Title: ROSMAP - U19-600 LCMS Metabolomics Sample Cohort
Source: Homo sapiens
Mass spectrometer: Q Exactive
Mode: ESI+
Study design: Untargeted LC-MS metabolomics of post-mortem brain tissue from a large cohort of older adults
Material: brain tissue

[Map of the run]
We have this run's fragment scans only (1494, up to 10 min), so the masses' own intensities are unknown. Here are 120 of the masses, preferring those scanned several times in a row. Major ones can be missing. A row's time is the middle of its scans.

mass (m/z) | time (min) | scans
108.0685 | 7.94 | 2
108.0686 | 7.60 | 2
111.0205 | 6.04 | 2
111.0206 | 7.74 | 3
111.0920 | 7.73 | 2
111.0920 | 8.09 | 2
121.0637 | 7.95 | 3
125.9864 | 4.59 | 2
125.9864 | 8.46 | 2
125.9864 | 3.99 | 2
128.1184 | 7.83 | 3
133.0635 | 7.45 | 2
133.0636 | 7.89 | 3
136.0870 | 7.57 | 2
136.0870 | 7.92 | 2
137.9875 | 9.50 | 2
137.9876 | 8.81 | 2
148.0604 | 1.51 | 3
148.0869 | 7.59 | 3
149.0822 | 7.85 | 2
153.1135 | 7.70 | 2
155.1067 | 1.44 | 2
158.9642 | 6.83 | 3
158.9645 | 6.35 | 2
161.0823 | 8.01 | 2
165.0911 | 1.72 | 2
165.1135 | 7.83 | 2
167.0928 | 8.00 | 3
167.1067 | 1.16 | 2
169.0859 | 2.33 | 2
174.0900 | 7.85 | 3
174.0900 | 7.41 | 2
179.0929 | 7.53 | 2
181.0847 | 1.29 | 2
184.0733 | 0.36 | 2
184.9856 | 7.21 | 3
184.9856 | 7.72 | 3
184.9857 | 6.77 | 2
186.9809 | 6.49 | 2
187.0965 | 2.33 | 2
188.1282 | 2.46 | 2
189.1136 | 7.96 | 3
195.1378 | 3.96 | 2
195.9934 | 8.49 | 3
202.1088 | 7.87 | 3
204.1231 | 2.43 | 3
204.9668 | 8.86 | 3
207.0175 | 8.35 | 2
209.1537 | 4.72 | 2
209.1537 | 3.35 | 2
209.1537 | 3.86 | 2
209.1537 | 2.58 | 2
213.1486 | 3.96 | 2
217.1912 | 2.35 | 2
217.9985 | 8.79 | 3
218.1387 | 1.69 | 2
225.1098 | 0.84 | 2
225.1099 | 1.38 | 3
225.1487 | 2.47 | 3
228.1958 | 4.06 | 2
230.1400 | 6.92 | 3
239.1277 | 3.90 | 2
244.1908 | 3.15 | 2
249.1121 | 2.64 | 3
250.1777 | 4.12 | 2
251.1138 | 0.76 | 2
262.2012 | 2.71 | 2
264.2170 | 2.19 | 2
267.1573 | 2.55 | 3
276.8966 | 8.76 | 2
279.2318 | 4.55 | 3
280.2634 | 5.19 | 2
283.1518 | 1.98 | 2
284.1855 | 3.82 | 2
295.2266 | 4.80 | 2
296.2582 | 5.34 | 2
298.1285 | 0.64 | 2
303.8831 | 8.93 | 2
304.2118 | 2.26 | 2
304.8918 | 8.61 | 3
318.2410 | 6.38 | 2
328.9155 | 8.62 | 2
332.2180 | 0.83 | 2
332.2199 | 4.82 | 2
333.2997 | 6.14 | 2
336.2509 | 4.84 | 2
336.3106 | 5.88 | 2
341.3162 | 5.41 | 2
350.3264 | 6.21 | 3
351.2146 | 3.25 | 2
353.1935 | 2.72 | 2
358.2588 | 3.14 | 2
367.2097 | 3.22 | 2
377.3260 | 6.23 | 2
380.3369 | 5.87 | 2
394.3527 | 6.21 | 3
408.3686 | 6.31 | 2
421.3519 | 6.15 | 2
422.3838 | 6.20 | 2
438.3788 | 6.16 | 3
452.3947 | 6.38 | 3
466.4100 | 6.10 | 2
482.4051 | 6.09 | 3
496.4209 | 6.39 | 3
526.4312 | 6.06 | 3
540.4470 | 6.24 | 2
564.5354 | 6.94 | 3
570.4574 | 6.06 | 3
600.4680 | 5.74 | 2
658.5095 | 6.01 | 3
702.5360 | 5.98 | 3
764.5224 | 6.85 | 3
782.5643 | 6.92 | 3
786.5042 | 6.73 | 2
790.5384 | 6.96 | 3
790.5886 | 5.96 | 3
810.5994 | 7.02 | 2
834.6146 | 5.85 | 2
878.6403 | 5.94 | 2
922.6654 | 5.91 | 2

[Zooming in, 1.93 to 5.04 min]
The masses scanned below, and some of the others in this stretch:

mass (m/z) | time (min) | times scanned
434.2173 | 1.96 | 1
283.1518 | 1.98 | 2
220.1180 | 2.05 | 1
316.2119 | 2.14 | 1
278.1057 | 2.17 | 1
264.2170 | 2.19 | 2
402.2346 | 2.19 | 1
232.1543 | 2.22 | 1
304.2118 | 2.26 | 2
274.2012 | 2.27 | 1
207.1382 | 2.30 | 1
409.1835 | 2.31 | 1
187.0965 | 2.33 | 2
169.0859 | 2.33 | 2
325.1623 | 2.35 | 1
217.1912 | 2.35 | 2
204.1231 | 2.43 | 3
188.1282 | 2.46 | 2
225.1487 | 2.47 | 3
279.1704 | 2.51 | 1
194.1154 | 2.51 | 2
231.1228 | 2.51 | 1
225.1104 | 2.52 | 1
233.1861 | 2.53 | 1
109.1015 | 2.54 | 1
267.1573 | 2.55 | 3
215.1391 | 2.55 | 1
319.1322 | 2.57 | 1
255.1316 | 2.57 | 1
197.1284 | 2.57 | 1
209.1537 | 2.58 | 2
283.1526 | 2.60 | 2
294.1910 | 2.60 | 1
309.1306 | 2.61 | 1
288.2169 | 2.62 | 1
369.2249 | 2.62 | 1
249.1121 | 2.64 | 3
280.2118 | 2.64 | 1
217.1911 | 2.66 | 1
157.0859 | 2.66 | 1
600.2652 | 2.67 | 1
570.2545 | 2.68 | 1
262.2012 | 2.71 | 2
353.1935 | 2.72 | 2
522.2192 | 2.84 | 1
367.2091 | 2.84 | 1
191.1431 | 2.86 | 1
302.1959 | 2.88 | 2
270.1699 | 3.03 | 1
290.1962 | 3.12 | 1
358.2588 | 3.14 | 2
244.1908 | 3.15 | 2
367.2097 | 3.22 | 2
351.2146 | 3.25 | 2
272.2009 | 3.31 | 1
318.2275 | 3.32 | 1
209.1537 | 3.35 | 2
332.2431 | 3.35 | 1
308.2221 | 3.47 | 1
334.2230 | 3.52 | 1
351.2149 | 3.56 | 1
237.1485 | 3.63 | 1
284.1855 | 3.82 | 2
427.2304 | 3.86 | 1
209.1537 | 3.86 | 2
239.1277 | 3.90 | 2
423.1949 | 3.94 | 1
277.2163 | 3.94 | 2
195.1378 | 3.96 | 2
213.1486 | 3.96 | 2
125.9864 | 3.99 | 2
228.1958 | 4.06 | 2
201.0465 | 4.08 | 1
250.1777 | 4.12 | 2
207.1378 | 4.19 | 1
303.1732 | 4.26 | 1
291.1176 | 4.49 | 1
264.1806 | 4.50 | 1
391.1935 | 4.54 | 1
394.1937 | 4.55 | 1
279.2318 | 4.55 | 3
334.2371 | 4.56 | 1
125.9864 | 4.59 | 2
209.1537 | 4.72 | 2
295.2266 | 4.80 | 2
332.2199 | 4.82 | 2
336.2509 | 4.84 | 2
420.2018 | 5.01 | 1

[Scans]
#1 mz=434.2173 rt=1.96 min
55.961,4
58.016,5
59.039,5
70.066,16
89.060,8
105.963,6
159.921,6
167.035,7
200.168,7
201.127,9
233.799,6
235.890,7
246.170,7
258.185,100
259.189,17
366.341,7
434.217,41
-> Neutral losses: C6H8O6 to 258.185. Small ions: 89.060 C4H9O2+. Formula candidates: C23H32NO7+, score 0.10. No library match.

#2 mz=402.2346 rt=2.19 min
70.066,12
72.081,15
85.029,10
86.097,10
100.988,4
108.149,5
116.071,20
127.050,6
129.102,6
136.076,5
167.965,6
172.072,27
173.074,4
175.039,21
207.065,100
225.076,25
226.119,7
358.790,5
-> Best ion formula, uncertain: C17H32N5O6+.
Peak assignments: 70.066 C4H8N+ | 72.081 C4H10N+ | 85.029 C4H5O2+ | 86.097 C5H12N+ | 116.071 C5H10NO2+ | 127.050 C5H7N2O2+ | 129.102 C6H13N2O+ | 136.076 C8H10NO+ | 172.072 C6H10N3O3+ | 175.039 C10H7O3+ | 207.065 C11H11O4+ | 225.076 C11H13O5+ (loss of C6H19N5O) | 226.119 C10H16N3O3+ (loss of C7H16N2O3)

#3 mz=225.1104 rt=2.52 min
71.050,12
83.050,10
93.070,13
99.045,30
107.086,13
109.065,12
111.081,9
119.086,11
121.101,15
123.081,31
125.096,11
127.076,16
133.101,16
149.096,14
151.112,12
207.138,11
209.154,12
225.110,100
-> Best ion formula, uncertain: C10H18NaO4+. This spectrum alone may not be enough to confirm it.
Peak assignments: 71.050 C4H7O+ (loss of C6H11NaO3) | 83.050 C5H7O+ (loss of C5H11NaO3) | 93.070 C7H9+ | 99.045 C5H7O2+ (loss of C5H11NaO2) | 107.086 C8H11+ | 109.065 C7H9O+ | 111.081 C7H11O+ (loss of C3H7NaO3) | 119.086 C9H11+ | 121.101 C9H13+ | 123.081 C8H11O+ | 125.096 C8H13O+ (loss of C2H5NaO3) | 127.076 C7H11O2+ (loss of C3H7NaO2) | 133.101 C10H13+ | 149.096 C10H13O+ | 151.112 C10H15O+ | 225.110 C10H18NaO4+ (precursor)

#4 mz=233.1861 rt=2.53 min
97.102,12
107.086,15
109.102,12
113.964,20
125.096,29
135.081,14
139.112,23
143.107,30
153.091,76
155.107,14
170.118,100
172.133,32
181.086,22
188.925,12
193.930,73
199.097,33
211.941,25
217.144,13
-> Best ion formula, uncertain: C11H25N2O3+. Another ion of the same compound would help confirm this.
Peak assignments: 97.102 C7H13+ (loss of C4H12N2O3) | 107.086 C8H11+ | 109.102 C8H13+ | 125.096 C8H13O+ | 139.112 C9H15O+ | 143.107 C8H15O2+ (loss of C3H10N2O) | 155.107 C9H15O2+ | 170.118 C9H16NO2+ | 172.133 C9H18NO2+ (loss of C2H7NO)

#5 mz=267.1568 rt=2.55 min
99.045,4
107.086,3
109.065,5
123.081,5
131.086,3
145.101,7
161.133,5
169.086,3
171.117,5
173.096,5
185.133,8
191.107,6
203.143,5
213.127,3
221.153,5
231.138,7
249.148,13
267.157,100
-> C13H24NaO4+; most likely C13H24O4 as [M+Na]+. No structure assigned. This scan alone may not settle the call.
Peak assignments: 99.045 C5H7O2+ (loss of C8H17NaO2) | 107.086 C8H11+ | 109.065 C7H9O+ | 123.081 C8H11O+ | 131.086 C10H11+ | 145.101 C11H13+ | 161.133 C12H17+ | 169.086 C9H13O3+ | 171.117 C13H15+ | 249.148 C13H22NaO3+ (loss of H2O) | 267.157 C13H24NaO4+ (precursor)

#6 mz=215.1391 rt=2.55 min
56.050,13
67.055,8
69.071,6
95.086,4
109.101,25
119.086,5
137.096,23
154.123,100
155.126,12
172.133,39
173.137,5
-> [M+H]+ of C10H18N2O3, probably Dethiobiotin, CC1NC(=O)NC1CCCCCC(=O)O.
Candidates for C10H18N2O3 [M+H]+, with the chance of each: 78% Dethiobiotin, CC1NC(=O)NC1CCCCCC(=O)O | 22% other
Peak assignments: 56.050 C3H6N+ (loss of C7H13NO3) | 67.055 C5H7+ (loss of C5H12N2O3) | 69.071 C5H9+ (loss of C5H10N2O3) | 95.086 C7H11+ (loss of C3H8N2O3) | 109.101 C8H13+ (loss of C2H6N2O3) | 119.086 C9H11+ | 137.096 C9H13O+ (loss of CH6N2O2) | 154.123 C9H16NO+ (loss of CH3NO2) | 172.133 C9H18NO2+ (loss of HNCO)

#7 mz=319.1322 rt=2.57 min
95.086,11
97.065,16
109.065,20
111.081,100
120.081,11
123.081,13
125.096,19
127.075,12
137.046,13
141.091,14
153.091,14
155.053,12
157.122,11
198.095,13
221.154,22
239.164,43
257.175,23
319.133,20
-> Small ions: 153.091 C9H13O2+, 141.091 C8H13O2+, 137.046 C5H5N4O+, 127.075 C7H11O2+, 125.096 C8H13O+, 123.081 C8H11O+, 120.081 C8H10N+, 111.081 C7H11O+, 109.065 C7H9O+, 97.065 C6H9O+, 95.086 C7H11+. Formula: undetermined. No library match.

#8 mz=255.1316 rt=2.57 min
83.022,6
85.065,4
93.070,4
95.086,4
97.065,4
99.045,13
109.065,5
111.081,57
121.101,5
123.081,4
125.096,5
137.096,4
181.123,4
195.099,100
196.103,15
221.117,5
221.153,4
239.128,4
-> Small ions: 111.081 C7H11O+, 99.045 C5H7O2+. Formula: undetermined. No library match.

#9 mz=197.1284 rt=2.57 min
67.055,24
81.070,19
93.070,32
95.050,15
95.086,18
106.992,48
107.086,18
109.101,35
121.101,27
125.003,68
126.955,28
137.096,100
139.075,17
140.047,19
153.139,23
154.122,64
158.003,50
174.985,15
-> Best ion formula, uncertain: C10H17N2O2+.
Peak assignments: 67.055 C5H7+ (loss of C5H10N2O2) | 81.070 C6H9+ (loss of C4H8N2O2) | 93.070 C7H9+ (loss of C3H8N2O2) | 95.050 C6H7O+ (loss of C4H10N2O) | 95.086 C7H11+ (loss of C3H6N2O2) | 107.086 C8H11+ (loss of C2H6N2O2) | 109.101 C8H13+ (loss of C2H4N2O2) | 121.101 C9H13+ (loss of CH4N2O2) | 137.096 C9H13O+ (loss of CH4N2O) | 139.075 C8H11O2+ (loss of C2H6N2) | 153.139 C9H17N2+ (loss of CO2) | 154.122 C9H16NO+ (loss of HNCO)

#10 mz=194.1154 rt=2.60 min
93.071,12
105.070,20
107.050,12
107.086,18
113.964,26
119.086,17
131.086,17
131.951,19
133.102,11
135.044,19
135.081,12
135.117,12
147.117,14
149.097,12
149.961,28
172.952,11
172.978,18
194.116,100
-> Formula: undetermined. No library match.

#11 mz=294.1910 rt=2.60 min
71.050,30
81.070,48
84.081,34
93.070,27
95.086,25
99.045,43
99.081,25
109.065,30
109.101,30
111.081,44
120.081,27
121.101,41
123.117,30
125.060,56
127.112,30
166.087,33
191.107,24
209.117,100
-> Best ion formula, uncertain: C13H28NO6+. This scan alone may not settle the call.
Peak assignments: 71.050 C4H7O+ | 81.070 C6H9+ | 93.070 C7H9+ | 95.086 C7H11+ | 99.045 C5H7O2+ | 99.081 C6H11O+ (loss of C7H17NO5) | 109.065 C7H9O+ | 109.101 C8H13+ | 111.081 C7H11O+ | 121.101 C9H13+ | 123.117 C9H15+ | 125.060 C7H9O2+ | 127.112 C8H15O+ (loss of C5H13NO5) | 191.107 C12H15O2+ | 209.117 C12H17O3+

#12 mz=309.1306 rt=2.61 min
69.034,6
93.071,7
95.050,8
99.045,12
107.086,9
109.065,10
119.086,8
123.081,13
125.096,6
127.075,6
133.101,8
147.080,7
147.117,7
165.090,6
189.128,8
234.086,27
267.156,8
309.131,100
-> C14H22NaO6+; most likely C14H22O6 as [M+Na]+. No structure assigned. This scan alone may not settle the call.
Candidates for C14H22O6 [M+Na]+, with the chance of each: 46% COc1cc(CCCO)cc(OC)c1OC(CO)CO | 54% other
Peak assignments: 69.034 C4H5O+ | 93.071 C7H9+ | 95.050 C6H7O+ | 99.045 C5H7O2+ | 107.086 C8H11+ | 109.065 C7H9O+ | 119.086 C9H11+ (loss of C5H11NaO6) | 123.081 C8H11O+ (loss of C6H11NaO5) | 125.096 C8H13O+ (loss of C6H9NaO5) | 127.075 C7H11O2+ (loss of C7H11NaO4) | 133.101 C10H13+ (loss of C4H9NaO6) | 147.080 C10H11O+ | 147.117 C11H15+ (loss of C3H7NaO6) | 165.090 C10H13O2+ (loss of C4H9NaO4) | 189.128 C13H17O+ | 234.086 C11H15NaO4+• | 309.131 C14H22NaO6+ (precursor)

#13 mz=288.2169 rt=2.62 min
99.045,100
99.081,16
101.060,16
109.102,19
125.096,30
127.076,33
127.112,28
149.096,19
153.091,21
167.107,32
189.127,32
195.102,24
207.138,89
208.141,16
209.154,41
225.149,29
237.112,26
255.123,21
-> C15H30NO4+; most likely C15H26O4 as [M+NH4]+. No structure assigned.
Peak assignments: 99.045 C5H7O2+ (loss of C10H23NO2) | 99.081 C6H11O+ (loss of C9H19NO3) | 101.060 C5H9O2+ (loss of C10H21NO2) | 109.102 C8H13+ (loss of C7H17NO4) | 125.096 C8H13O+ (loss of C7H17NO3) | 127.076 C7H11O2+ (loss of C8H19NO2) | 127.112 C8H15O+ (loss of C7H15NO3) | 149.096 C10H13O+ | 153.091 C9H13O2+ | 189.127 C13H17O+ | 207.138 C13H19O2+ | 209.154 C13H21O2+ | 225.149 C13H21O3+

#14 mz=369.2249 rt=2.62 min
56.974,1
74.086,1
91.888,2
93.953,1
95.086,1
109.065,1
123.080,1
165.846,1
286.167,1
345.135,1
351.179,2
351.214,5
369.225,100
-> Best ion formula, uncertain: C18H34NaO6+.

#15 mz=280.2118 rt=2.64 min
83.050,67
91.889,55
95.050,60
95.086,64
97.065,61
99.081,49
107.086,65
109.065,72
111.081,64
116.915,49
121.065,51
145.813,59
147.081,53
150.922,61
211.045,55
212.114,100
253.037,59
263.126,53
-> The ion is C13H30NO5+. Another ion of the same compound would help confirm this.
Peak assignments: 83.050 C5H7O+ | 95.050 C6H7O+ | 95.086 C7H11+ | 97.065 C6H9O+ | 99.081 C6H11O+ | 107.086 C8H11+ | 109.065 C7H9O+ | 111.081 C7H11O+ | 121.065 C8H9O+ | 147.081 C10H11O+

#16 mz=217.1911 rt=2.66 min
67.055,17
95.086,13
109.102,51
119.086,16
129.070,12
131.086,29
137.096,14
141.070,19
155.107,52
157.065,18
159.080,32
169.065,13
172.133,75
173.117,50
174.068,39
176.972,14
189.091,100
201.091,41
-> Best ion formula, uncertain: C11H25N2O2+. Another ion of the same compound would help confirm this. Some main peaks are unassigned, so the spectrum may be mixed.

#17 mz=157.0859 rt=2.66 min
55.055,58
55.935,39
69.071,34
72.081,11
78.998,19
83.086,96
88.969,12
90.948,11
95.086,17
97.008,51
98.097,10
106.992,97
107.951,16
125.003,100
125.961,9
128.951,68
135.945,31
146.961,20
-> The ion is C8H13O3+. Another ion of the same compound would help confirm this. Some main peaks are unassigned, so the spectrum may be mixed.

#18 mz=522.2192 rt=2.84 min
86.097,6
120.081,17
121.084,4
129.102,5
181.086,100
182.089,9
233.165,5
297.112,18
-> Small ions: 120.081 C8H10N+, 86.097 C5H12N+. Often a marker: 120.081 (phenylalanine immonium); isomers are possible. Formula: undetermined. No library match.

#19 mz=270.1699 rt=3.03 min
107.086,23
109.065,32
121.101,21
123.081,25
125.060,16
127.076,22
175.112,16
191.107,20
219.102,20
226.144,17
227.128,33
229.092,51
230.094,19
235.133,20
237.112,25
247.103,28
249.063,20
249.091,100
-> Best ion formula, uncertain: C14H24NO4+.
Peak assignments: 107.086 C8H11+ (loss of C6H13NO4) | 109.065 C7H9O+ (loss of C7H15NO3) | 121.101 C9H13+ (loss of C5H11NO4) | 123.081 C8H11O+ (loss of C6H13NO3) | 125.060 C7H9O2+ (loss of C7H15NO2) | 127.076 C7H11O2+ (loss of C7H13NO2) | 175.112 C12H15O+ | 191.107 C12H15O2+ | 226.144 C12H20NO3+ (loss of C2H4O) | 227.128 C12H19O4+ (loss of C2H5N) | 235.133 C14H19O3+ (loss of H2O + NH3)

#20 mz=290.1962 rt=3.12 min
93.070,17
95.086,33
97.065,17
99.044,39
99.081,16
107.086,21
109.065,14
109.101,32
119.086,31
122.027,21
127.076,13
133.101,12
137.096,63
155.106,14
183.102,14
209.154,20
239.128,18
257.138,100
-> C14H28NO5+; most likely C14H24O5 as [M+NH4]+. No structure assigned.
Peak assignments: 93.070 C7H9+ | 95.086 C7H11+ (loss of C7H17NO5) | 97.065 C6H9O+ (loss of C8H19NO4) | 99.044 C5H7O2+ (loss of C9H21NO3) | 99.081 C6H11O+ (loss of C8H17NO4) | 107.086 C8H11+ | 109.065 C7H9O+ | 109.101 C8H13+ (loss of C6H15NO5) | 119.086 C9H11+ | 127.076 C7H11O2+ (loss of C7H17NO3) | 133.101 C10H13+ | 137.096 C9H13O+ | 155.106 C9H15O2+ (loss of C5H13NO3) | 209.154 C13H21O2+

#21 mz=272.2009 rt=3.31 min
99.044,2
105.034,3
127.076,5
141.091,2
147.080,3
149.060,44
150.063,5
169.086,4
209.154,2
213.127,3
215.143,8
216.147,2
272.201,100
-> Small ions: 147.080 C10H11O+. Formula: undetermined. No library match.

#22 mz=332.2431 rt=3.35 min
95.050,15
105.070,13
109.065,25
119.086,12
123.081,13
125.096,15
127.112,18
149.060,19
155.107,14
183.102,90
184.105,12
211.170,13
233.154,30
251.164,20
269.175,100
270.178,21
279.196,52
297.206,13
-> C17H34NO5+; most likely C17H30O5 as [M+NH4]+. No structure assigned.
Peak assignments: 95.050 C6H7O+ | 105.070 C8H9+ | 109.065 C7H9O+ | 119.086 C9H11+ | 123.081 C8H11O+ | 125.096 C8H13O+ | 127.112 C8H15O+ | 149.060 C9H9O2+ | 155.107 C9H15O2+ (loss of C8H19NO3) | 211.170 C13H23O2+ (loss of C4H11NO3) | 233.154 C15H21O2+ | 251.164 C15H23O3+ | 269.175 C15H25O4+ | 279.196 C17H27O3+ (loss of 2 H2O + NH3)

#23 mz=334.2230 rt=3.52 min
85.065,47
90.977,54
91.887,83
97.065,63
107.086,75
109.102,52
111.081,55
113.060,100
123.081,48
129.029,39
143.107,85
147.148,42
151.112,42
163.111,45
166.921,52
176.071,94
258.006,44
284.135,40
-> The ion is C16H32NO6+. This scan alone may not settle the call.
Peak assignments: 85.065 C5H9O+ | 97.065 C6H9O+ | 107.086 C8H11+ | 109.102 C8H13+ | 111.081 C7H11O+ | 113.060 C6H9O2+ | 123.081 C8H11O+ | 143.107 C8H15O2+ (loss of C8H17NO4) | 151.112 C10H15O+ | 176.071 C10H10NO2+

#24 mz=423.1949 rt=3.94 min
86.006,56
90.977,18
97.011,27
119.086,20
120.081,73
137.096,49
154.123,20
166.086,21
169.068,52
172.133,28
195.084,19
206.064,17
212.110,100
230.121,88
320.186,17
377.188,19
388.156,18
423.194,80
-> C21H31N2O5S+; most likely C21H30N2O5S as [M+H]+. No structure assigned.
Candidates for C21H30N2O5S [M+H]+, with the chance of each: 12% O=C(O)CCCCCCCC1NC(C(=O)NC(Cc2ccccc2)C(=O)O)CS1 (in silico) | 88% other
Peak assignments: 86.006 C3H4NS+ | 97.011 C5H5S+ | 119.086 C9H11+ | 120.081 C8H10N+ | 137.096 C9H13O+ | 154.123 C9H16NO+ | 166.086 C9H12NO2+ | 169.068 C9H13OS+ | 172.133 C9H18NO2+ | 195.084 C11H15OS+ | 206.064 C11H12NOS+ | 212.110 C11H18NOS+ | 230.121 C11H20NO2S+ (loss of C10H11NO3) | 320.186 C18H26NO4+ (loss of C3H5NOS) | 423.194 C21H31N2O5S+ (precursor)

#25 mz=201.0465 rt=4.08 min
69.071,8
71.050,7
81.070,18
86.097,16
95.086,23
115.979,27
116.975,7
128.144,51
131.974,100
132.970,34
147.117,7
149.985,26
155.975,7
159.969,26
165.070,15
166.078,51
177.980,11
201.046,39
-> Neutral losses: HCl to 165.070. Formula: undetermined. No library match.

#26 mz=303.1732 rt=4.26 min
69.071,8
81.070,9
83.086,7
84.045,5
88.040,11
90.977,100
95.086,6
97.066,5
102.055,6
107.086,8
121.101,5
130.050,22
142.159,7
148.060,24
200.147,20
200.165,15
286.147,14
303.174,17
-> The ion is C14H27N2O3S+. This scan alone may not settle the call. Some main peaks are unassigned, so the spectrum may be mixed.

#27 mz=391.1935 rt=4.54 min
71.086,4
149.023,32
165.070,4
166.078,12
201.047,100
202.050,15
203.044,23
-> [M+H]+ of C25H27ClN2, probably Meclizine, Cc1cccc(CN2CCN(C(c3ccccc3)c3ccc(Cl)cc3)CC2)c1.
Candidates for C25H27ClN2 [M+H]+, with the chance of each: 89% Meclizine, Cc1cccc(CN2CCN(C(c3ccccc3)c3ccc(Cl)cc3)CC2)c1 | 3% Cc1ccccc1CN1CCN(C(c2ccccc2)c2ccc(Cl)cc2)CC1 | 8% other
Peak assignments: 71.086 C5H11+ | 166.078 C13H10+• | 201.047 C13H10Cl+ (loss of C12H18N2)

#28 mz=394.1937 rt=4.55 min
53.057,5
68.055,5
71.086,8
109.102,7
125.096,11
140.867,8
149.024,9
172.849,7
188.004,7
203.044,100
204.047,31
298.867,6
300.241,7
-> Small ions: 125.096 C8H13O+, 109.102 C8H13+. Formula: undetermined. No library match.

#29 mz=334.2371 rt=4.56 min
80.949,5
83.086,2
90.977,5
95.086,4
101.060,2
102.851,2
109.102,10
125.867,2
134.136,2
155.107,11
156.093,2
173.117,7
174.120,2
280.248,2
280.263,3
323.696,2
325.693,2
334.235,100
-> Small ions: 173.117 C9H17O3+, 155.107 C9H15O2+, 109.102 C8H13+, 101.060 C5H9O2+, 95.086 C7H11+, 83.086 C6H11+. Formula candidates: C20H32NO3+, score 0.49. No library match.

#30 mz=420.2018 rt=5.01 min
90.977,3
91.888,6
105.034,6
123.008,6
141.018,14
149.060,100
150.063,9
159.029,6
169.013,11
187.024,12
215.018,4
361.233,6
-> [M+NH4]+ of C22H26O7, probably 2-[2-[2-(2-benzoyloxyethoxy)ethoxy]ethoxy]ethyl benzoate, O=C(OCCOCCOCCOCCOC(=O)c1ccccc1)c1ccccc1.
Candidates for C22H26O7 [M+NH4]+, with the chance of each: 73% 2-[2-[2-(2-benzoyloxyethoxy)ethoxy]ethoxy]ethyl benzoate, O=C(OCCOCCOCCOCCOC(=O)c1ccccc1)c1ccccc1 | 27% other
Peak assignments: 105.034 C7H5O+ benzoyl | 141.018 C6H5O4+ | 149.060 C9H9O2+ | 159.029 C6H7O5+ | 169.013 C7H5O5+ | 187.024 C7H7O6+ | 215.018 C8H7O7+

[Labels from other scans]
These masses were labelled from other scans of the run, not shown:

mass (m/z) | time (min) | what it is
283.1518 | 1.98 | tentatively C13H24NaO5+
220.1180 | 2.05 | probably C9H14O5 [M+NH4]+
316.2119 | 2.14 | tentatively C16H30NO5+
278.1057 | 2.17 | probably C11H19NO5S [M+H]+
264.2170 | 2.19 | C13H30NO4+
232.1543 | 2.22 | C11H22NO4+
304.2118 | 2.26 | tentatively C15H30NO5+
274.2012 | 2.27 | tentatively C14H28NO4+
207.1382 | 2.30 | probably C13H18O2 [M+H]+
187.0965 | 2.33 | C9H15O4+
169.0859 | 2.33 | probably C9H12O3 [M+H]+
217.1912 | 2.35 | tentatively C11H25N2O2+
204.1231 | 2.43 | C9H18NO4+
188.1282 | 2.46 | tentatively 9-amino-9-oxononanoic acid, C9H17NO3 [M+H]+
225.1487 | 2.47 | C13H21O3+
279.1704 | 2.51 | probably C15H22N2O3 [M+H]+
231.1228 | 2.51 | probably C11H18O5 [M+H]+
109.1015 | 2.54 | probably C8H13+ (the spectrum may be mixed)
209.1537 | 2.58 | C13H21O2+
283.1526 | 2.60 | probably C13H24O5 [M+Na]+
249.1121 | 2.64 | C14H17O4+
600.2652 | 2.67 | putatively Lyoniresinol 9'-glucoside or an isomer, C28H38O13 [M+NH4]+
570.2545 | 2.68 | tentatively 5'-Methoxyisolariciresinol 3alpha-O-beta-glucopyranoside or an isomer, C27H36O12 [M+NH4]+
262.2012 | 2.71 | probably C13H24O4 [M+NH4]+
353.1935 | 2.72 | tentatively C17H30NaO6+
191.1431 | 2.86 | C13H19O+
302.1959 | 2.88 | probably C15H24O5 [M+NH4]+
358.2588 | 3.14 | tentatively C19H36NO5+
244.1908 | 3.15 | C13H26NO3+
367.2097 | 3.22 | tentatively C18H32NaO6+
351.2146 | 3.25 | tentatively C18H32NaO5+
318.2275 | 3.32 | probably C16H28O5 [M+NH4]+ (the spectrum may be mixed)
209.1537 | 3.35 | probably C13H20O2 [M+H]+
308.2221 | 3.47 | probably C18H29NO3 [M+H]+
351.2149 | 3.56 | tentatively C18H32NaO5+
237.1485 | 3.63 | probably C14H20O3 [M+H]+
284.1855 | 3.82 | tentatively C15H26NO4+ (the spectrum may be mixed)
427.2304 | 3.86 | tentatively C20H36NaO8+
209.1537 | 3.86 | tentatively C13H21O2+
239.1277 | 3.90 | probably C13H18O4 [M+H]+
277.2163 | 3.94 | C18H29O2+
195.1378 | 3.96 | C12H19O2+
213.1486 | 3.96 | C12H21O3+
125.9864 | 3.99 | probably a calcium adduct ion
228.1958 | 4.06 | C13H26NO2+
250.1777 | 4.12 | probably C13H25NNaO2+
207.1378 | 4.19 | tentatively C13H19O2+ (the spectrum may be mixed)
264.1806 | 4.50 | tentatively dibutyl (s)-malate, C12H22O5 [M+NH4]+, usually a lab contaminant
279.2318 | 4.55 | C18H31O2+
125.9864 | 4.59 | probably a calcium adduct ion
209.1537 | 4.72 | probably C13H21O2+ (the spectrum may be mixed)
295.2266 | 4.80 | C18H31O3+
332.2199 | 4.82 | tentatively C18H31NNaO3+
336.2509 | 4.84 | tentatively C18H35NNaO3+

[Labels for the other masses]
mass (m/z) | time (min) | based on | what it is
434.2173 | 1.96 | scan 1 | unassigned
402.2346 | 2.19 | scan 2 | tentatively C17H32N5O6+
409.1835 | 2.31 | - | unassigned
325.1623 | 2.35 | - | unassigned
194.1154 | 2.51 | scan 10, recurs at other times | unassigned (perhaps background, or a peak's tail)
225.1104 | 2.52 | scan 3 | tentatively C10H18NaO4+
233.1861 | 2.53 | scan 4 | tentatively C11H25N2O3+
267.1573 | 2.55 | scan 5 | probably C13H24O4 [M+Na]+
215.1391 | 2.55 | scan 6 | likely Dethiobiotin, C10H18N2O3 [M+H]+
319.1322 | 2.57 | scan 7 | unassigned
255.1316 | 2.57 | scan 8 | unassigned
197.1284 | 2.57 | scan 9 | tentatively C10H17N2O2+
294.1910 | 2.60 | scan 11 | tentatively C13H28NO6+
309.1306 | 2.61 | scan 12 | probably C14H22O6 [M+Na]+
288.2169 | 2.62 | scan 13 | probably C15H26O4 [M+NH4]+
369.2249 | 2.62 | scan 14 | tentatively C18H34NaO6+
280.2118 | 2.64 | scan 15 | probably C13H30NO5+
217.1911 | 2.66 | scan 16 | tentatively C11H25N2O2+ (the spectrum may be mixed)
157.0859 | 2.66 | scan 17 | probably C8H13O3+ (the spectrum may be mixed)
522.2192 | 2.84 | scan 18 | unassigned
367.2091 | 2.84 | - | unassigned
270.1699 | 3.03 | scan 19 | tentatively C14H24NO4+
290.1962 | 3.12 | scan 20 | probably C14H24O5 [M+NH4]+
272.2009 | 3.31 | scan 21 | unassigned
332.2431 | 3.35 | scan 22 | probably C17H30O5 [M+NH4]+
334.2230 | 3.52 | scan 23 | probably C16H32NO6+
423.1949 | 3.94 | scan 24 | probably C21H30N2O5S [M+H]+
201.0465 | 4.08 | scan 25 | unassigned
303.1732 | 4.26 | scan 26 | probably C14H27N2O3S+ (the spectrum may be mixed)
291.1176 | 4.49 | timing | probably [M+2Na-H]+ of the molecule that gives 264.1806 (tentatively dibutyl (s)-malate), usually a lab contaminant
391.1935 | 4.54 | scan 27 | likely Meclizine, C25H27ClN2 [M+H]+
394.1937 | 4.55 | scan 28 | unassigned
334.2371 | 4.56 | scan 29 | unassigned
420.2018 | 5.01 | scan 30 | likely 2-[2-[2-(2-benzoyloxyethoxy)ethoxy]ethoxy]ethyl benzoate, C22H26O7 [M+NH4]+, usually a lab contaminant

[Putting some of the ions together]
- At 4.50 min, 2 masses probably come from one molecule, tentatively dibutyl (s)-malate (C12H22O5), usually a lab contaminant: 264.1806 [M+NH4]+ and 291.1176 [M+2Na-H]+.